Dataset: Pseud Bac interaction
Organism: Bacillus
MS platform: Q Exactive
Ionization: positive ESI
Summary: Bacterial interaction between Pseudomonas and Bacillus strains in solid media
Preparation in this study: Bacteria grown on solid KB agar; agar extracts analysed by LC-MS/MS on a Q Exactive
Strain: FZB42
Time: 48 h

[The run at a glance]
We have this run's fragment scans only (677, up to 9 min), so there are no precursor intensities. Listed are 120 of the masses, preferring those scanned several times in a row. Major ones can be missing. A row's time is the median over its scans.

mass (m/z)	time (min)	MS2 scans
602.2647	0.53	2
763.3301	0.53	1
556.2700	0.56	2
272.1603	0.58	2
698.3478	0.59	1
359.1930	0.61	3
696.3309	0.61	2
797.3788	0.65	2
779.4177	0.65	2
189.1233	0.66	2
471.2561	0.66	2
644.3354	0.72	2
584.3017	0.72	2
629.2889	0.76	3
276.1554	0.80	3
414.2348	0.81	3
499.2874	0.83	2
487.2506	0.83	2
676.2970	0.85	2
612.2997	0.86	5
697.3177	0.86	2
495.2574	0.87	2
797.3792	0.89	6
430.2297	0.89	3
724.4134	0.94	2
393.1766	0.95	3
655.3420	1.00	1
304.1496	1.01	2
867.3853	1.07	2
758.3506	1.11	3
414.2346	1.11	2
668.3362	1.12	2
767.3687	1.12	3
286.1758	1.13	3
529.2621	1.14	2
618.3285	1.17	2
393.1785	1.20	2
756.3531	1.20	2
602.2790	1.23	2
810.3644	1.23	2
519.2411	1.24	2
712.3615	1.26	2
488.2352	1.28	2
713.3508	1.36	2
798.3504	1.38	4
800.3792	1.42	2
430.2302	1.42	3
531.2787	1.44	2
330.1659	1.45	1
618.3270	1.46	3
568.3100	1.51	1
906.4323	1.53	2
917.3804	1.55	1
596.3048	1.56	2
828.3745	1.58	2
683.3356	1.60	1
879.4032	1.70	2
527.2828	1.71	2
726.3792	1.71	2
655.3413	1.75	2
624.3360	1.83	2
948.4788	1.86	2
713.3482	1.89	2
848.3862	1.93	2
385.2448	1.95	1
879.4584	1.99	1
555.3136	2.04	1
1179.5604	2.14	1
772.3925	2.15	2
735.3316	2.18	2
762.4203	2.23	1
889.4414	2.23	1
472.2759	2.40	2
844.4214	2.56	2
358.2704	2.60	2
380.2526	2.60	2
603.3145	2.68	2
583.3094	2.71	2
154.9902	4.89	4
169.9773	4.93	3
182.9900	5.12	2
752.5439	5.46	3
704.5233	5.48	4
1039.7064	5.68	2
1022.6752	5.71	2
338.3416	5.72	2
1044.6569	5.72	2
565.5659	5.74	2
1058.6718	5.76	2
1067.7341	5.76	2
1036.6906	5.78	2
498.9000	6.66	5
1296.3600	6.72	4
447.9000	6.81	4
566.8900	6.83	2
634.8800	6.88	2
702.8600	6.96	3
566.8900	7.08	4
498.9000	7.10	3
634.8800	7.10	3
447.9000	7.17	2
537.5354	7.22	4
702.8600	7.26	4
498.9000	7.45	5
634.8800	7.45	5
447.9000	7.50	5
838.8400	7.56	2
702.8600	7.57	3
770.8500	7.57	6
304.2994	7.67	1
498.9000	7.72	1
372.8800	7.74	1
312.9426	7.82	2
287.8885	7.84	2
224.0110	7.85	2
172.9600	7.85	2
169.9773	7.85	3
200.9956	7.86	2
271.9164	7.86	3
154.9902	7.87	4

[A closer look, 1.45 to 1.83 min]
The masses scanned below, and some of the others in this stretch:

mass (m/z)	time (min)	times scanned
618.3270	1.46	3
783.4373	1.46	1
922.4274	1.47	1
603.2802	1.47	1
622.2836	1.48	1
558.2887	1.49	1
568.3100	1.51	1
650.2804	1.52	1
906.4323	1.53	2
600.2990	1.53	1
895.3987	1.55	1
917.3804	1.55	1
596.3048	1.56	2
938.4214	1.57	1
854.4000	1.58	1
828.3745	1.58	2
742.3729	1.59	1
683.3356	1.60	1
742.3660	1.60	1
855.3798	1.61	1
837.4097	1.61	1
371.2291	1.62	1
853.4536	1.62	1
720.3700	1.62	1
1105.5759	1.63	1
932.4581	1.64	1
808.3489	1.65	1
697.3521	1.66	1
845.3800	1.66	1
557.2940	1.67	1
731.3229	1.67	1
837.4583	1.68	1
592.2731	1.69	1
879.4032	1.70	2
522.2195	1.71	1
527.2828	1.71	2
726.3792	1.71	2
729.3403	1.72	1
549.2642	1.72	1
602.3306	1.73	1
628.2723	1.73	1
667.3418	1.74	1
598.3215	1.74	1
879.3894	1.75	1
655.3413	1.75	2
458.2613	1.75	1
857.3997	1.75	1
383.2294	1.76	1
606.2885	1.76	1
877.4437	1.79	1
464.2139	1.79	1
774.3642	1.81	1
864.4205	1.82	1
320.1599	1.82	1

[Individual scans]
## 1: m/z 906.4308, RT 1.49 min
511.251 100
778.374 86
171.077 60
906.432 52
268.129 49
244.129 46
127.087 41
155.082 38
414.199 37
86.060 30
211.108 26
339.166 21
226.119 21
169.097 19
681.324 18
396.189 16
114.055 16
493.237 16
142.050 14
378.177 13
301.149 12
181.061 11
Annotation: Best ion formula, uncertain: C39H60N11O14+. Confidence 0.52.
Annotated peaks:
  86.060: C4H8NO+
  114.055: C5H8NO2+
  142.050: C6H8NO3+
  169.097: C8H13N2O2+
  171.077: C7H11N2O3+
  181.061: C8H9N2O3+
  211.108: C10H15N2O3+
  226.119: C10H16N3O3+
  244.129: C10H18N3O4+
  268.129: C12H18N3O4+
  906.432: precursor

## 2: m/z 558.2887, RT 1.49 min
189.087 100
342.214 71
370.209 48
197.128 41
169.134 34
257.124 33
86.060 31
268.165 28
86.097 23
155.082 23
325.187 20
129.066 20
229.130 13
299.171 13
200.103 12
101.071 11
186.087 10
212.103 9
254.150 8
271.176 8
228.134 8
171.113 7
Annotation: C23H40N7O9+; most likely C23H39N7O9 as [M+H]+. No structure assigned. Confidence 0.74.
Annotated peaks:
  86.060: C4H8NO+
  86.097: C5H12N+
  101.071: C4H9N2O+
  129.066: C5H9N2O2+
  169.134: C9H17N2O+
  171.113: C8H15N2O2+
  186.087: C7H12N3O3+
  189.087: C7H13N2O4+
  197.128: C10H17N2O2+
  200.103: C8H14N3O3+
  212.103: C9H14N3O3+
  228.134: C10H18N3O3+
  229.130: C9H17N4O3+
  254.150: C12H20N3O3+
  268.165: C13H22N3O3+
  271.176: C12H23N4O3+

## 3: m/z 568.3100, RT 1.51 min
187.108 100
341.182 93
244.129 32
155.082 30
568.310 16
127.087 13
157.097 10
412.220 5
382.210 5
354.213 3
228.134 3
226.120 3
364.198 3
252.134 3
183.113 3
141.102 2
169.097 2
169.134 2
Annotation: Low-mass fragments fit 157.097 C7H13N2O2+. Formula: undetermined. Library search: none.

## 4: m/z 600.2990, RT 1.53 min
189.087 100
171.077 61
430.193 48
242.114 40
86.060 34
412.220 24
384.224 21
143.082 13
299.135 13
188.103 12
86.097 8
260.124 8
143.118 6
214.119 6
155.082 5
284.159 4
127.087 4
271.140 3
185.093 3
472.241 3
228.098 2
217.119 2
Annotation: C25H42N7O10+; most likely C25H41N7O10 as [M+H]+. No structure assigned. Confidence 0.79.
Annotated peaks:
  86.060: C4H8NO+
  86.097: C5H12N+
  143.082: C6H11N2O2+
  143.118: C7H15N2O+
  171.077: C7H11N2O3+
  188.103: C7H14N3O3+
  189.087: C7H13N2O4+
  214.119: C9H16N3O3+
  260.124: C10H18N3O5+
  430.193: C17H28N5O8+

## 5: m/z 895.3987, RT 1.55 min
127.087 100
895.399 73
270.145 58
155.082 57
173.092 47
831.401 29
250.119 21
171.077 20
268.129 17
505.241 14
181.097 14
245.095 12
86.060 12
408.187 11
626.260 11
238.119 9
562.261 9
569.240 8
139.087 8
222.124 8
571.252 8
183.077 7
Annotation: Tentatively CSCCC(NC(=O)C1CCCN1C(=O)CNC(=O)C1CC(O)CN1C(=O)C1CCCN1C(=O)CNC(=O)C1CC(O)CN1C(=O)C1CCCN1C(=O)CN)C(=O)NCC(=O)O or a related isomer (C38H58N10O13S, [M+H]+). Confidence 0.52.
Annotated peaks:
  86.060: C4H8NO+
  139.087: C7H11N2O+
  171.077: C7H11N2O3+
  173.092: C7H13N2O3+
  895.399: precursor

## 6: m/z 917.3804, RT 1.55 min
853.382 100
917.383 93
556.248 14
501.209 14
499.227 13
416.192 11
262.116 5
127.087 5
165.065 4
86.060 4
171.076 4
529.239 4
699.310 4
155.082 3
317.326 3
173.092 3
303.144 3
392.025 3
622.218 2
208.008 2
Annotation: Elutes with scan 5, and the two masses fit one molecule, C38H58N10O13S, as [M+H]+ there and [M+Na]+ here. Tentatively CSCCC(NC(=O)C1CCCN1C(=O)CNC(=O)C1CC(O)CN1C(=O)C1CCCN1C(=O)CNC(=O)C1CC(O)CN1C(=O)C1CCCN1C(=O)CN)C(=O)NCC(=O)O or a related isomer (C38H58N10O13S, [M+Na]+). This ion alone may not settle the call. Confidence 0.51.

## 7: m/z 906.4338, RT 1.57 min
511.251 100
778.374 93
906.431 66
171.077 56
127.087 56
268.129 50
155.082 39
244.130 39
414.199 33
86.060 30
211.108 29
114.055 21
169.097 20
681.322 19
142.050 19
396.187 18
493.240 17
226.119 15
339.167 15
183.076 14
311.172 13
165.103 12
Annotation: Best ion formula, uncertain: C39H60N11O14+. Confidence 0.52.
Annotated peaks:
  86.060: C4H8NO+
  114.055: C5H8NO2+
  142.050: C6H8NO3+
  165.103: C9H13N2O+
  169.097: C8H13N2O2+
  171.077: C7H11N2O3+
  183.076: C8H11N2O3+
  211.108: C10H15N2O3+
  226.119: C10H16N3O3+
  906.431: precursor

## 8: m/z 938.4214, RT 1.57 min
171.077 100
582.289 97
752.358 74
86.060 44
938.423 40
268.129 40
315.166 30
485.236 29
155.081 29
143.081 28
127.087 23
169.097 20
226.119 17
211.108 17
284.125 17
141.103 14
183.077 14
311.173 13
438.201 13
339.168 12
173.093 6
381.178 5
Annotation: Best ion formula, uncertain: C39H60N11O16+. Confidence 0.67.
Annotated peaks:
  86.060: C4H8NO+
  141.103: C7H13N2O+
  143.081: C6H11N2O2+
  169.097: C8H13N2O2+
  171.077: C7H11N2O3+
  173.093: C7H13N2O3+
  183.077: C8H11N2O3+
  211.108: C10H15N2O3+
  226.119: C10H16N3O3+
  268.129: C12H18N3O4+
  339.168: C16H19N8O+
  938.423: precursor

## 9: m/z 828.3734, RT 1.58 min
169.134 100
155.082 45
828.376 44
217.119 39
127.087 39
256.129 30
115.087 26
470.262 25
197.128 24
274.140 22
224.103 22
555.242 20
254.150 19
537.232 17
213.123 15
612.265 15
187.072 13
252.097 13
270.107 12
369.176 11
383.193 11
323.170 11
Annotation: Best ion formula, uncertain: C34H54N9O15+. Confidence 0.59.
Annotated peaks:
  115.087: C5H11N2O+
  169.134: C9H17N2O+
  197.128: C10H17N2O2+
  213.123: C10H17N2O3+
  224.103: C10H14N3O3+
  252.097: C11H14N3O4+
  254.150: C12H20N3O3+
  256.129: C11H18N3O4+
  828.376: precursor

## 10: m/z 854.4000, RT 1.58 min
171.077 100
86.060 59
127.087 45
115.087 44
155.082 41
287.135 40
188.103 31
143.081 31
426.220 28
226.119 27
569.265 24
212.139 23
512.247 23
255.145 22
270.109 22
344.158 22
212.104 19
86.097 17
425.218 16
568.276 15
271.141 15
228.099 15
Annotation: Low-mass fragments fit 171.077 C7H11N2O3+, 143.081 C6H11N2O2+, 115.087 C5H11N2O+, 86.097 C5H12N+, 86.060 C4H8NO+. Formula: undetermined. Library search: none.

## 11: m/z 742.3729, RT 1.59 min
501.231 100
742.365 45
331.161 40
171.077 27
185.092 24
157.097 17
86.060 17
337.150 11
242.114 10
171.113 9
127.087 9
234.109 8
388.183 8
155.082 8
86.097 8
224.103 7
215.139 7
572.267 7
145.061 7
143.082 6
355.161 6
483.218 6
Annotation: Low-mass fragments fit 171.077 C7H11N2O3+, 157.097 C7H13N2O2+, 145.061 C5H9N2O3+, 143.082 C6H11N2O2+, 86.097 C5H12N+, 86.060 C4H8NO+. Formula: undetermined. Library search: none.

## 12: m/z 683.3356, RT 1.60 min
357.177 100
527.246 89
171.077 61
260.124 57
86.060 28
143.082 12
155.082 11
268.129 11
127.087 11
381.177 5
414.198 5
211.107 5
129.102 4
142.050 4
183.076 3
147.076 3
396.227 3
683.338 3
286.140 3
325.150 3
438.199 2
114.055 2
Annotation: Best ion formula, uncertain: C29H47N8O11+. Confidence 0.68.
Annotated peaks:
  86.060: C4H8NO+
  129.102: C6H13N2O+
  143.082: C6H11N2O2+
  171.077: C7H11N2O3+
  211.107: C10H15N2O3+
  260.124: C10H18N3O5+
  683.338: precursor

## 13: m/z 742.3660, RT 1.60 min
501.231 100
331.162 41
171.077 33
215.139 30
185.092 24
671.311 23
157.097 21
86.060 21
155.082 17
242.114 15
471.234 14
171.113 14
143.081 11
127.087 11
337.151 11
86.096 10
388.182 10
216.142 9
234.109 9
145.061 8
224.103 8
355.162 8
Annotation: Low-mass fragments fit 171.077 C7H11N2O3+, 157.097 C7H13N2O2+, 145.061 C5H9N2O3+, 143.081 C6H11N2O2+, 86.096 C5H12N+, 86.060 C4H8NO+. Formula: undetermined. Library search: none.

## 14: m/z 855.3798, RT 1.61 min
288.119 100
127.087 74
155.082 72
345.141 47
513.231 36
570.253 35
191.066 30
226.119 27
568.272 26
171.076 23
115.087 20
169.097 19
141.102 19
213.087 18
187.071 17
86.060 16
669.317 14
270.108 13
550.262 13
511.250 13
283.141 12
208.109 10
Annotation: Low-mass fragments fit 171.076 C7H11N2O3+, 169.097 C8H13N2O2+, 141.102 C7H13N2O+, 115.087 C5H11N2O+, 86.060 C4H8NO+. Formula: undetermined. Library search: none.

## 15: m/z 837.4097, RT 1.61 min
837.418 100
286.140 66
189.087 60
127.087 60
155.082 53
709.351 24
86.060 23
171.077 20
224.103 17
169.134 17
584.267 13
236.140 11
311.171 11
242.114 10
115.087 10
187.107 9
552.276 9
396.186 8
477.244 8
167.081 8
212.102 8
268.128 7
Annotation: Low-mass fragments fit 169.134 C9H17N2O+, 115.087 C5H11N2O+, 86.060 C4H8NO+. Formula: undetermined. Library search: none.

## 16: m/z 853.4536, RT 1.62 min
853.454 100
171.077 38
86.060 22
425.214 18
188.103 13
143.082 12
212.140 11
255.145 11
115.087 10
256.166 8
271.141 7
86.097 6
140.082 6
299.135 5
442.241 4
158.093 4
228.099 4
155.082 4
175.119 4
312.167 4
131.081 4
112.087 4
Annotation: Best ion formula, uncertain: C36H61N12O12+. Confidence 0.63.
Annotated peaks:
  86.060: C4H8NO+
  86.097: C5H12N+
  112.087: C5H10N3+
  115.087: C5H11N2O+
  131.081: C5H11N2O2+
  140.082: C6H10N3O+
  143.082: C6H11N2O2+
  158.093: C6H12N3O2+
  171.077: C7H11N2O3+
  175.119: C6H15N4O2+
  188.103: C7H14N3O3+
  212.140: C10H18N3O2+
  256.166: C12H22N3O3+
  853.454: precursor

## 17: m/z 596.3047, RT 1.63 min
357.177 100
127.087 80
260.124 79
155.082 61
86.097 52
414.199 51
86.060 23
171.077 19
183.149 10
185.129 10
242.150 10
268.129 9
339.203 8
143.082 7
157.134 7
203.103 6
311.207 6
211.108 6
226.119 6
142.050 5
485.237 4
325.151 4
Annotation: C26H42N7O9+; most likely C26H41N7O9 as [M+H]+. No structure assigned. A better scan would help confirm this. Confidence 0.83.
Annotated peaks:
  86.060: C4H8NO+
  86.097: C5H12N+
  142.050: C6H8NO3+
  143.082: C6H11N2O2+
  157.134: C8H17N2O+
  171.077: C7H11N2O3+
  183.149: C10H19N2O+
  185.129: C9H17N2O2+
  203.103: C8H15N2O4+
  211.108: C10H15N2O3+
  226.119: C10H16N3O3+
  242.150: C11H20N3O3+
  260.124: C10H18N3O5+
  268.129: C12H18N3O4+
  357.177: C15H25N4O6+
  414.199: C17H28N5O7+
Candidates for C26H41N7O9 [M+H]+, with the chance of each:
  CC(C)C(NC(=O)CN)C(=O)N1CCCC1C(=O)NCC(=O)N1CCCC1C(=O)N1CC(O)CC1C(=O)NCC(=O)O (in silico) 0.13
  other 0.87

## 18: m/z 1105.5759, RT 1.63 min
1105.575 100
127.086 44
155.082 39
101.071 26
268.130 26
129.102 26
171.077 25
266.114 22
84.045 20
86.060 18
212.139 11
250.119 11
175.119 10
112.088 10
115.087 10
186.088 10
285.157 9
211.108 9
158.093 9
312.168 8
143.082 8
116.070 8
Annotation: Low-mass fragments fit 143.082 C6H11N2O2+, 129.102 C6H13N2O+, 116.070 C5H10NO2+, 115.087 C5H11N2O+, 101.071 C4H9N2O+, 86.060 C4H8NO+, 84.045 C4H6NO+. Formula: undetermined. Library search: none.

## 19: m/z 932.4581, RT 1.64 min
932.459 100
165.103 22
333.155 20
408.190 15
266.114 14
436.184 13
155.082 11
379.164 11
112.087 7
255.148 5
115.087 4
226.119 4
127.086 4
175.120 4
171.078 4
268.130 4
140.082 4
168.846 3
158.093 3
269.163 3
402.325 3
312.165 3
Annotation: Low-mass fragments fit 165.103 C9H13N2O+, 115.087 C5H11N2O+. Formula: undetermined. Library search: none.

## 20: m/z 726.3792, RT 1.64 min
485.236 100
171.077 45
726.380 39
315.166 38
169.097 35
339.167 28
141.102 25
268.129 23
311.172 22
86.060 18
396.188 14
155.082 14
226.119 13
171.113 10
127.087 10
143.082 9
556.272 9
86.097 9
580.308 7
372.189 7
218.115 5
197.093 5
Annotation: C31H52N9O11+; most likely C31H51N9O11 as [M+H]+. No structure assigned. A better scan would help confirm this. Confidence 0.76.
Annotated peaks:
  86.060: C4H8NO+
  86.097: C5H12N+
  141.102: C7H13N2O+
  143.082: C6H11N2O2+
  169.097: C8H13N2O2+
  171.077: C7H11N2O3+
  171.113: C8H15N2O2+
  197.093: C9H13N2O3+
  218.115: C9H12N7+
  226.119: C10H16N3O3+
  268.129: C12H18N3O4+
  485.236: C20H33N6O8+
  556.272: C23H38N7O9+
  580.308: C26H42N7O8+
  726.380: precursor

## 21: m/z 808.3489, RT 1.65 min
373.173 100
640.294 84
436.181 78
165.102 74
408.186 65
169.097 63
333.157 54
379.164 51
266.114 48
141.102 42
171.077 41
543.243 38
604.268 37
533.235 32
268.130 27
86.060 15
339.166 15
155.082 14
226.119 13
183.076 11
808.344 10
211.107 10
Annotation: Low-mass fragments fit 171.077 C7H11N2O3+, 169.097 C8H13N2O2+, 165.102 C9H13N2O+, 86.060 C4H8NO+. Formula: undetermined. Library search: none.

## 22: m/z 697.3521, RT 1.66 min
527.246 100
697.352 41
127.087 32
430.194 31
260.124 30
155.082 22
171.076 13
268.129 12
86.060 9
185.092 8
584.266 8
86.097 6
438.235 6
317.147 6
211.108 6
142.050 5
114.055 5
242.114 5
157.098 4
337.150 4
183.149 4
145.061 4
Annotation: C30H49N8O11+; most likely C30H48N8O11 as [M+H]+. No structure assigned. Confidence 0.81. Likely class: Polypeptides.
Annotated peaks:
  86.060: C4H8NO+
  86.097: C5H12N+
  114.055: C5H8NO2+
  142.050: C6H8NO3+
  157.098: C7H13N2O2+
  171.076: C7H11N2O3+
  183.149: C10H19N2O+
  185.092: C8H13N2O3+
  211.108: C10H15N2O3+
  268.129: C12H18N3O4+
  430.194: C17H28N5O8+
  584.266: C24H38N7O10+
  697.352: precursor

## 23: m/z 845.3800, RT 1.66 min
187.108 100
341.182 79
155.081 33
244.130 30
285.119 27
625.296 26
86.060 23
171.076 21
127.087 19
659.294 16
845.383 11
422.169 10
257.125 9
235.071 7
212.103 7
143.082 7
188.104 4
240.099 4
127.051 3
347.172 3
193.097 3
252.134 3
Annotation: C37H53N10O13+; most likely C37H52N10O13 as [M+H]+. No structure assigned. Confidence 0.80.
Annotated peaks:
  86.060: C4H8NO+
  143.082: C6H11N2O2+
  171.076: C7H11N2O3+
  187.108: C8H15N2O3+
  212.103: C9H14N3O3+
  235.071: C11H11N2O4+
  659.294: C32H43N4O11+
  845.383: precursor
Candidates for C37H52N10O13 [M+H]+, with the chance of each:
  CC(NC(=O)C1CCCN1C(=O)CNC(=O)C1CCCN1C(=O)C(CC(N)=O)NC(=O)CNC(=O)C1CC(O)CN1C(=O)C(Cc1ccc(O)cc1)NC(=O)CN)C(=O)O (in silico) 0.10
  other 0.90

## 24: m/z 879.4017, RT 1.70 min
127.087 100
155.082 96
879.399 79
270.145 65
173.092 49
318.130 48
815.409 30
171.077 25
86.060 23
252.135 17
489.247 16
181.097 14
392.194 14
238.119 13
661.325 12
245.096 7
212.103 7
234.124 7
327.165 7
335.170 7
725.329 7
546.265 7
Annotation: Low-mass fragments fit 171.077 C7H11N2O3+, 86.060 C4H8NO+. Formula: undetermined. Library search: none.

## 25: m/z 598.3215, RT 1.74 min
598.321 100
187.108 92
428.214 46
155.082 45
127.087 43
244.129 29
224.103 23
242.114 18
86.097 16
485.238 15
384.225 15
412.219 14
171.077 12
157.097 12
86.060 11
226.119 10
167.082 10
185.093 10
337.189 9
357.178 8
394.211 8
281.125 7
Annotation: Best ion formula, uncertain: C26H44N7O9+. A better scan would help confirm this. Confidence 0.74.
Annotated peaks:
  86.060: C4H8NO+
  86.097: C5H12N+
  157.097: C7H13N2O2+
  167.082: C8H11N2O2+
  171.077: C7H11N2O3+
  185.093: C8H13N2O3+
  187.108: C8H15N2O3+
  224.103: C10H14N3O3+
  226.119: C10H16N3O3+
  244.129: C10H18N3O4+
  281.125: C12H17N4O4+
  337.189: C18H27NO5+•
  394.211: C23H28N3O3+
  412.219: C18H30N5O6+
  428.214: C18H30N5O7+
  598.321: precursor

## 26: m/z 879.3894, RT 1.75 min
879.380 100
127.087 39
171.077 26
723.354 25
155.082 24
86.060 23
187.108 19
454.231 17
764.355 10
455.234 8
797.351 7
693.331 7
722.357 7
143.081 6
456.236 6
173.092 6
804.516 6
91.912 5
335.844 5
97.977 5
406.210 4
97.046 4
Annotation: Low-mass fragments fit 173.092 C7H13N2O3+, 171.077 C7H11N2O3+, 143.081 C6H11N2O2+, 86.060 C4H8NO+. Formula: undetermined. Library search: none.

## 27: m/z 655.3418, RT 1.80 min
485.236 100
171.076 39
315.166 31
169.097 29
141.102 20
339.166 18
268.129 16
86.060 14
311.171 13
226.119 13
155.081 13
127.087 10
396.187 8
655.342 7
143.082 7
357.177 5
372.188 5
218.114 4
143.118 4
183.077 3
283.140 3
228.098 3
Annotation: C28H47N8O10+; most likely C28H46N8O10 as [M+H]+. No structure assigned. Confidence 0.81.
Annotated peaks:
  86.060: C4H8NO+
  141.102: C7H13N2O+
  143.082: C6H11N2O2+
  143.118: C7H15N2O+
  169.097: C8H13N2O2+
  171.076: C7H11N2O3+
  218.114: C8H16N3O4+
  226.119: C10H16N3O3+
  268.129: C12H18N3O4+
  485.236: C20H33N6O8+
  655.342: precursor

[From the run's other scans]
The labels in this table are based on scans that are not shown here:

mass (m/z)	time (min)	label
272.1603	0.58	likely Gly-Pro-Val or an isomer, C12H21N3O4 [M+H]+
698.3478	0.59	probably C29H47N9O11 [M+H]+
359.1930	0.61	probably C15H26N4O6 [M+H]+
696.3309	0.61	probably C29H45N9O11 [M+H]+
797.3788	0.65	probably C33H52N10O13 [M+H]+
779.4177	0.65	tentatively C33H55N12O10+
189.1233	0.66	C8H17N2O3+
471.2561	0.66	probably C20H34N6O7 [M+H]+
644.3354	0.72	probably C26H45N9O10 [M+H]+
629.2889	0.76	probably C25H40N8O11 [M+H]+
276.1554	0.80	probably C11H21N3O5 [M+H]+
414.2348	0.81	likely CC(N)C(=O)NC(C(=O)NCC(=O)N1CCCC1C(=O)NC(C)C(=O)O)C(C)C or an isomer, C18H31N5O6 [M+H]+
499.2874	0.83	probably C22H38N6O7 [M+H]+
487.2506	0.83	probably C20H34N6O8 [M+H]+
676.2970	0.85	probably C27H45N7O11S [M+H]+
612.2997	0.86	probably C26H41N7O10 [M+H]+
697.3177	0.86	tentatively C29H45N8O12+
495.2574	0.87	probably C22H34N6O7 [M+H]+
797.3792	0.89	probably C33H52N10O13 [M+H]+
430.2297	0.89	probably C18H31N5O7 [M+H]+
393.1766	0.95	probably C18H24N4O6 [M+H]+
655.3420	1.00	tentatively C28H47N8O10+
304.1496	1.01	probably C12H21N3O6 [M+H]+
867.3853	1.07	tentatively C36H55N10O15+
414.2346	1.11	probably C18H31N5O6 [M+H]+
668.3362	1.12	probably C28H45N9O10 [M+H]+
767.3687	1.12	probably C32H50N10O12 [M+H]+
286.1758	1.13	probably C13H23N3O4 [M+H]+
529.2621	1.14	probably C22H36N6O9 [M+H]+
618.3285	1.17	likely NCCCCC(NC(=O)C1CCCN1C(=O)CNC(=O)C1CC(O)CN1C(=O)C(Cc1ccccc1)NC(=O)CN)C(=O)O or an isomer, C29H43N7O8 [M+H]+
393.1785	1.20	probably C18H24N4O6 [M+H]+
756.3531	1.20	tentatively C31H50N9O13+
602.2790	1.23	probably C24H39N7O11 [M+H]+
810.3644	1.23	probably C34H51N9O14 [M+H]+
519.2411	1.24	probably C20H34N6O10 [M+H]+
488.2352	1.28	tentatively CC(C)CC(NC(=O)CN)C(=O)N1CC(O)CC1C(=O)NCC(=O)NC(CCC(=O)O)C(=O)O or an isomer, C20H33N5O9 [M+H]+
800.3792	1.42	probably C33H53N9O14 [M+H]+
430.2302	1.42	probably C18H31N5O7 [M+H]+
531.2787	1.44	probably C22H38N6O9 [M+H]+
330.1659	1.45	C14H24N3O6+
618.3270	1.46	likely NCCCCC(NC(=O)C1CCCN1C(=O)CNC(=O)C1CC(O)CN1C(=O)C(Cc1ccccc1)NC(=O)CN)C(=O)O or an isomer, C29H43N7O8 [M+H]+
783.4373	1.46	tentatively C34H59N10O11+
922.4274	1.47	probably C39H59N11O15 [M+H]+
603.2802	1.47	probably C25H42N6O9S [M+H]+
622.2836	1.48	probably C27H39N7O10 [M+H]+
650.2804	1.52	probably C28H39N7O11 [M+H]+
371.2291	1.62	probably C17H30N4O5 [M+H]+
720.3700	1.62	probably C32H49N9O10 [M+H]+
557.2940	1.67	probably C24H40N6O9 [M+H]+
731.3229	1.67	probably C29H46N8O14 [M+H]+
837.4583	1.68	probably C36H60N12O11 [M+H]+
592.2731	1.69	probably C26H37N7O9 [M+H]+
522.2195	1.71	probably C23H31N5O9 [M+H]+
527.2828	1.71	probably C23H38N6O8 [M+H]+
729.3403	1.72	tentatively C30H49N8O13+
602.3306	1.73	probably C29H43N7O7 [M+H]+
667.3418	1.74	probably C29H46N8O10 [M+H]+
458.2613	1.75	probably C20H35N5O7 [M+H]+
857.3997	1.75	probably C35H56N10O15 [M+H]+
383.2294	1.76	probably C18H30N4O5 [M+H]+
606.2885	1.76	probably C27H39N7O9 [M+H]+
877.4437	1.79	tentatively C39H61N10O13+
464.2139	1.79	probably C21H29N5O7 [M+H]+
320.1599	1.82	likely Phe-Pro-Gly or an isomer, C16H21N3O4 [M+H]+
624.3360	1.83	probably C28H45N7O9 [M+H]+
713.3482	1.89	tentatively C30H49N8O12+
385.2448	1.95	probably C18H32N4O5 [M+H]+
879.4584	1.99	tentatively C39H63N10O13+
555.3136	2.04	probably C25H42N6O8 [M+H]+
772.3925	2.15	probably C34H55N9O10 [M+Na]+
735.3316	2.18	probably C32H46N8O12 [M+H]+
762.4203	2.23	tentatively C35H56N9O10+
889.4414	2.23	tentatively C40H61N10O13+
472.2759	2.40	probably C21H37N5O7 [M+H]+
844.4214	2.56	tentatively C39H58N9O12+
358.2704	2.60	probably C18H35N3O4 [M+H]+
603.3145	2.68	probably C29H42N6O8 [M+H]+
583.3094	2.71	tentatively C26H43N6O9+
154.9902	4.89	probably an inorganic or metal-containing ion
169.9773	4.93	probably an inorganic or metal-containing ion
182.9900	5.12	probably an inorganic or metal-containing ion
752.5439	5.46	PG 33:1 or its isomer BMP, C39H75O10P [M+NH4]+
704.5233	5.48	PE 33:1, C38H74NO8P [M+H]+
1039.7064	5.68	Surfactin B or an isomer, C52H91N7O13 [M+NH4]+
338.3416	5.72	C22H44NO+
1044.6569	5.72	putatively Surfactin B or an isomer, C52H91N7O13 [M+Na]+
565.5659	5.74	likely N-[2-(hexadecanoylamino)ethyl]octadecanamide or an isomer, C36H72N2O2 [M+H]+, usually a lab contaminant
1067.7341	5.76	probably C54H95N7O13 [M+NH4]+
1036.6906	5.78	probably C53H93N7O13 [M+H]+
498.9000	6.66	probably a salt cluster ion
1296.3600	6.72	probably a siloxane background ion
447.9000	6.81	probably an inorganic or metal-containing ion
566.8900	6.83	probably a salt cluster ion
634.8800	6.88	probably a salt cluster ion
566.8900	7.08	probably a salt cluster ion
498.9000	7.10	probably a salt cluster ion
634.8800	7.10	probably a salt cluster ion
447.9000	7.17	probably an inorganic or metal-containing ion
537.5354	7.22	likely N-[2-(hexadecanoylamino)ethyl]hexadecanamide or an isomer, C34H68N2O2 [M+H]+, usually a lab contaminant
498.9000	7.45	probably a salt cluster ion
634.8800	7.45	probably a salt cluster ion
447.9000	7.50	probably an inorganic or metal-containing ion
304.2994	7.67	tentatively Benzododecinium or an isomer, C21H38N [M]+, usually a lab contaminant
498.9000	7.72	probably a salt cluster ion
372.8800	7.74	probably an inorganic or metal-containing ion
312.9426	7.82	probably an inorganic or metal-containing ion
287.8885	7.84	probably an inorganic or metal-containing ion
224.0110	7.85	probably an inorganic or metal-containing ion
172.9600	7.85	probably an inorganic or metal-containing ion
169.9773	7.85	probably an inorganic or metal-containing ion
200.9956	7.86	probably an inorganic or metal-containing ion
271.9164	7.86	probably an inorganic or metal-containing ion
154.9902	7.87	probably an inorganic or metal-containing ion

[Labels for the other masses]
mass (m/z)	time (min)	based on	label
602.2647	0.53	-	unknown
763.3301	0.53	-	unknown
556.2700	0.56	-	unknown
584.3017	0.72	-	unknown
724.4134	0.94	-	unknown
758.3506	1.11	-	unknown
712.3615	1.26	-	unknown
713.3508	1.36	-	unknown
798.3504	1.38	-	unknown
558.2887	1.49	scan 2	probably C23H39N7O9 [M+H]+
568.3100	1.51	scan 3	unknown
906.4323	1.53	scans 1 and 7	tentatively C39H60N11O14+
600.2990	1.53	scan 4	probably C25H41N7O10 [M+H]+
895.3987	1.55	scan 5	tentatively CSCCC(NC(=O)C1CCCN1C(=O)CNC(=O)C1CC(O)CN1C(=O)C1CCCN1C(=O)CNC(=O)C1CC(O)CN1C(=O)C1CCCN1C(=O)CN)C(=O)NCC(=O)O or an isomer, C38H58N10O13S [M+H]+
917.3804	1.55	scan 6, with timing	probably [M+Na]+ of the molecule that gives 895.3987 (C38H58N10O13S)
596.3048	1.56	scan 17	probably C26H41N7O9 [M+H]+
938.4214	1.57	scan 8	tentatively C39H60N11O16+
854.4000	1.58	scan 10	unknown
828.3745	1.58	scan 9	tentatively C34H54N9O15+
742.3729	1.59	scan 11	unknown
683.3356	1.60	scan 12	tentatively C29H47N8O11+
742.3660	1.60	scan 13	unknown
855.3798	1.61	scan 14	unknown
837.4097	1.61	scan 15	unknown
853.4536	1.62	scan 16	tentatively C36H61N12O12+
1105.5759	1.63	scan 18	unknown
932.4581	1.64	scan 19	unknown
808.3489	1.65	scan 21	unknown
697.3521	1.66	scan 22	probably C30H48N8O11 [M+H]+
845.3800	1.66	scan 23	probably C37H52N10O13 [M+H]+
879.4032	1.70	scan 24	unknown
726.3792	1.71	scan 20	probably C31H51N9O11 [M+H]+
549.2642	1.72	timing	probably [M+Na]+ of the molecule that gives 527.2828 (C23H38N6O8)
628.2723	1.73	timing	probably [M+Na]+ of the molecule that gives 606.2885 (C27H39N7O9)
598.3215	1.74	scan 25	tentatively C26H44N7O9+
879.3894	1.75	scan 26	unknown
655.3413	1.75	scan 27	probably C28H46N8O10 [M+H]+
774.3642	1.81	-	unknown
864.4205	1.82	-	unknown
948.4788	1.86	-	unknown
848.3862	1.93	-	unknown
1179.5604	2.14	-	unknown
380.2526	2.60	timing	probably [M+Na]+ of the molecule that gives 358.2704 (C18H35N3O4)
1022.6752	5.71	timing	probably [M+H]+ of the molecule that gives 1044.6569 (putatively Surfactin B or an isomer)
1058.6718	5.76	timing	probably [M+Na]+ of the molecule that gives 1036.6906 (C53H93N7O13)
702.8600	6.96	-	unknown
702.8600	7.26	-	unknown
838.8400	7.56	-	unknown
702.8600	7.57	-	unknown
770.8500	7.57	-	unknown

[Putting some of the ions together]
- At 1.55 min, 2 masses probably come from one molecule, tentatively CSCCC(NC(=O)C1CCCN1C(=O)CNC(=O)C1CC(O)CN1C(=O)C1CCCN1C(=O)CNC(=O)C1CC(O)CN1C(=O)C1CCCN1C(=O)CN)C(=O)NCC(=O)O or an isomer (C38H58N10O13S): 895.3987 [M+H]+ and 917.3804 [M+Na]+.
- At 1.71 min, 2 masses probably come from one molecule, C23H38N6O8: 527.2828 [M+H]+ and 549.2642 [M+Na]+.
- At 1.76 min, 2 masses probably come from one molecule, C27H39N7O9: 606.2885 [M+H]+ and 628.2723 [M+Na]+.
- At 2.60 min, 2 masses probably come from one molecule, C18H35N3O4: 358.2704 [M+H]+ and 380.2526 [M+Na]+.
- At 5.72 min, 2 masses probably come from one molecule, putatively Surfactin B or an isomer (C52H91N7O13): 1044.6569 [M+Na]+ and 1022.6752 [M+H]+.
- At 5.78 min, 2 masses probably come from one molecule, C53H93N7O13: 1036.6906 [M+H]+ and 1058.6718 [M+Na]+.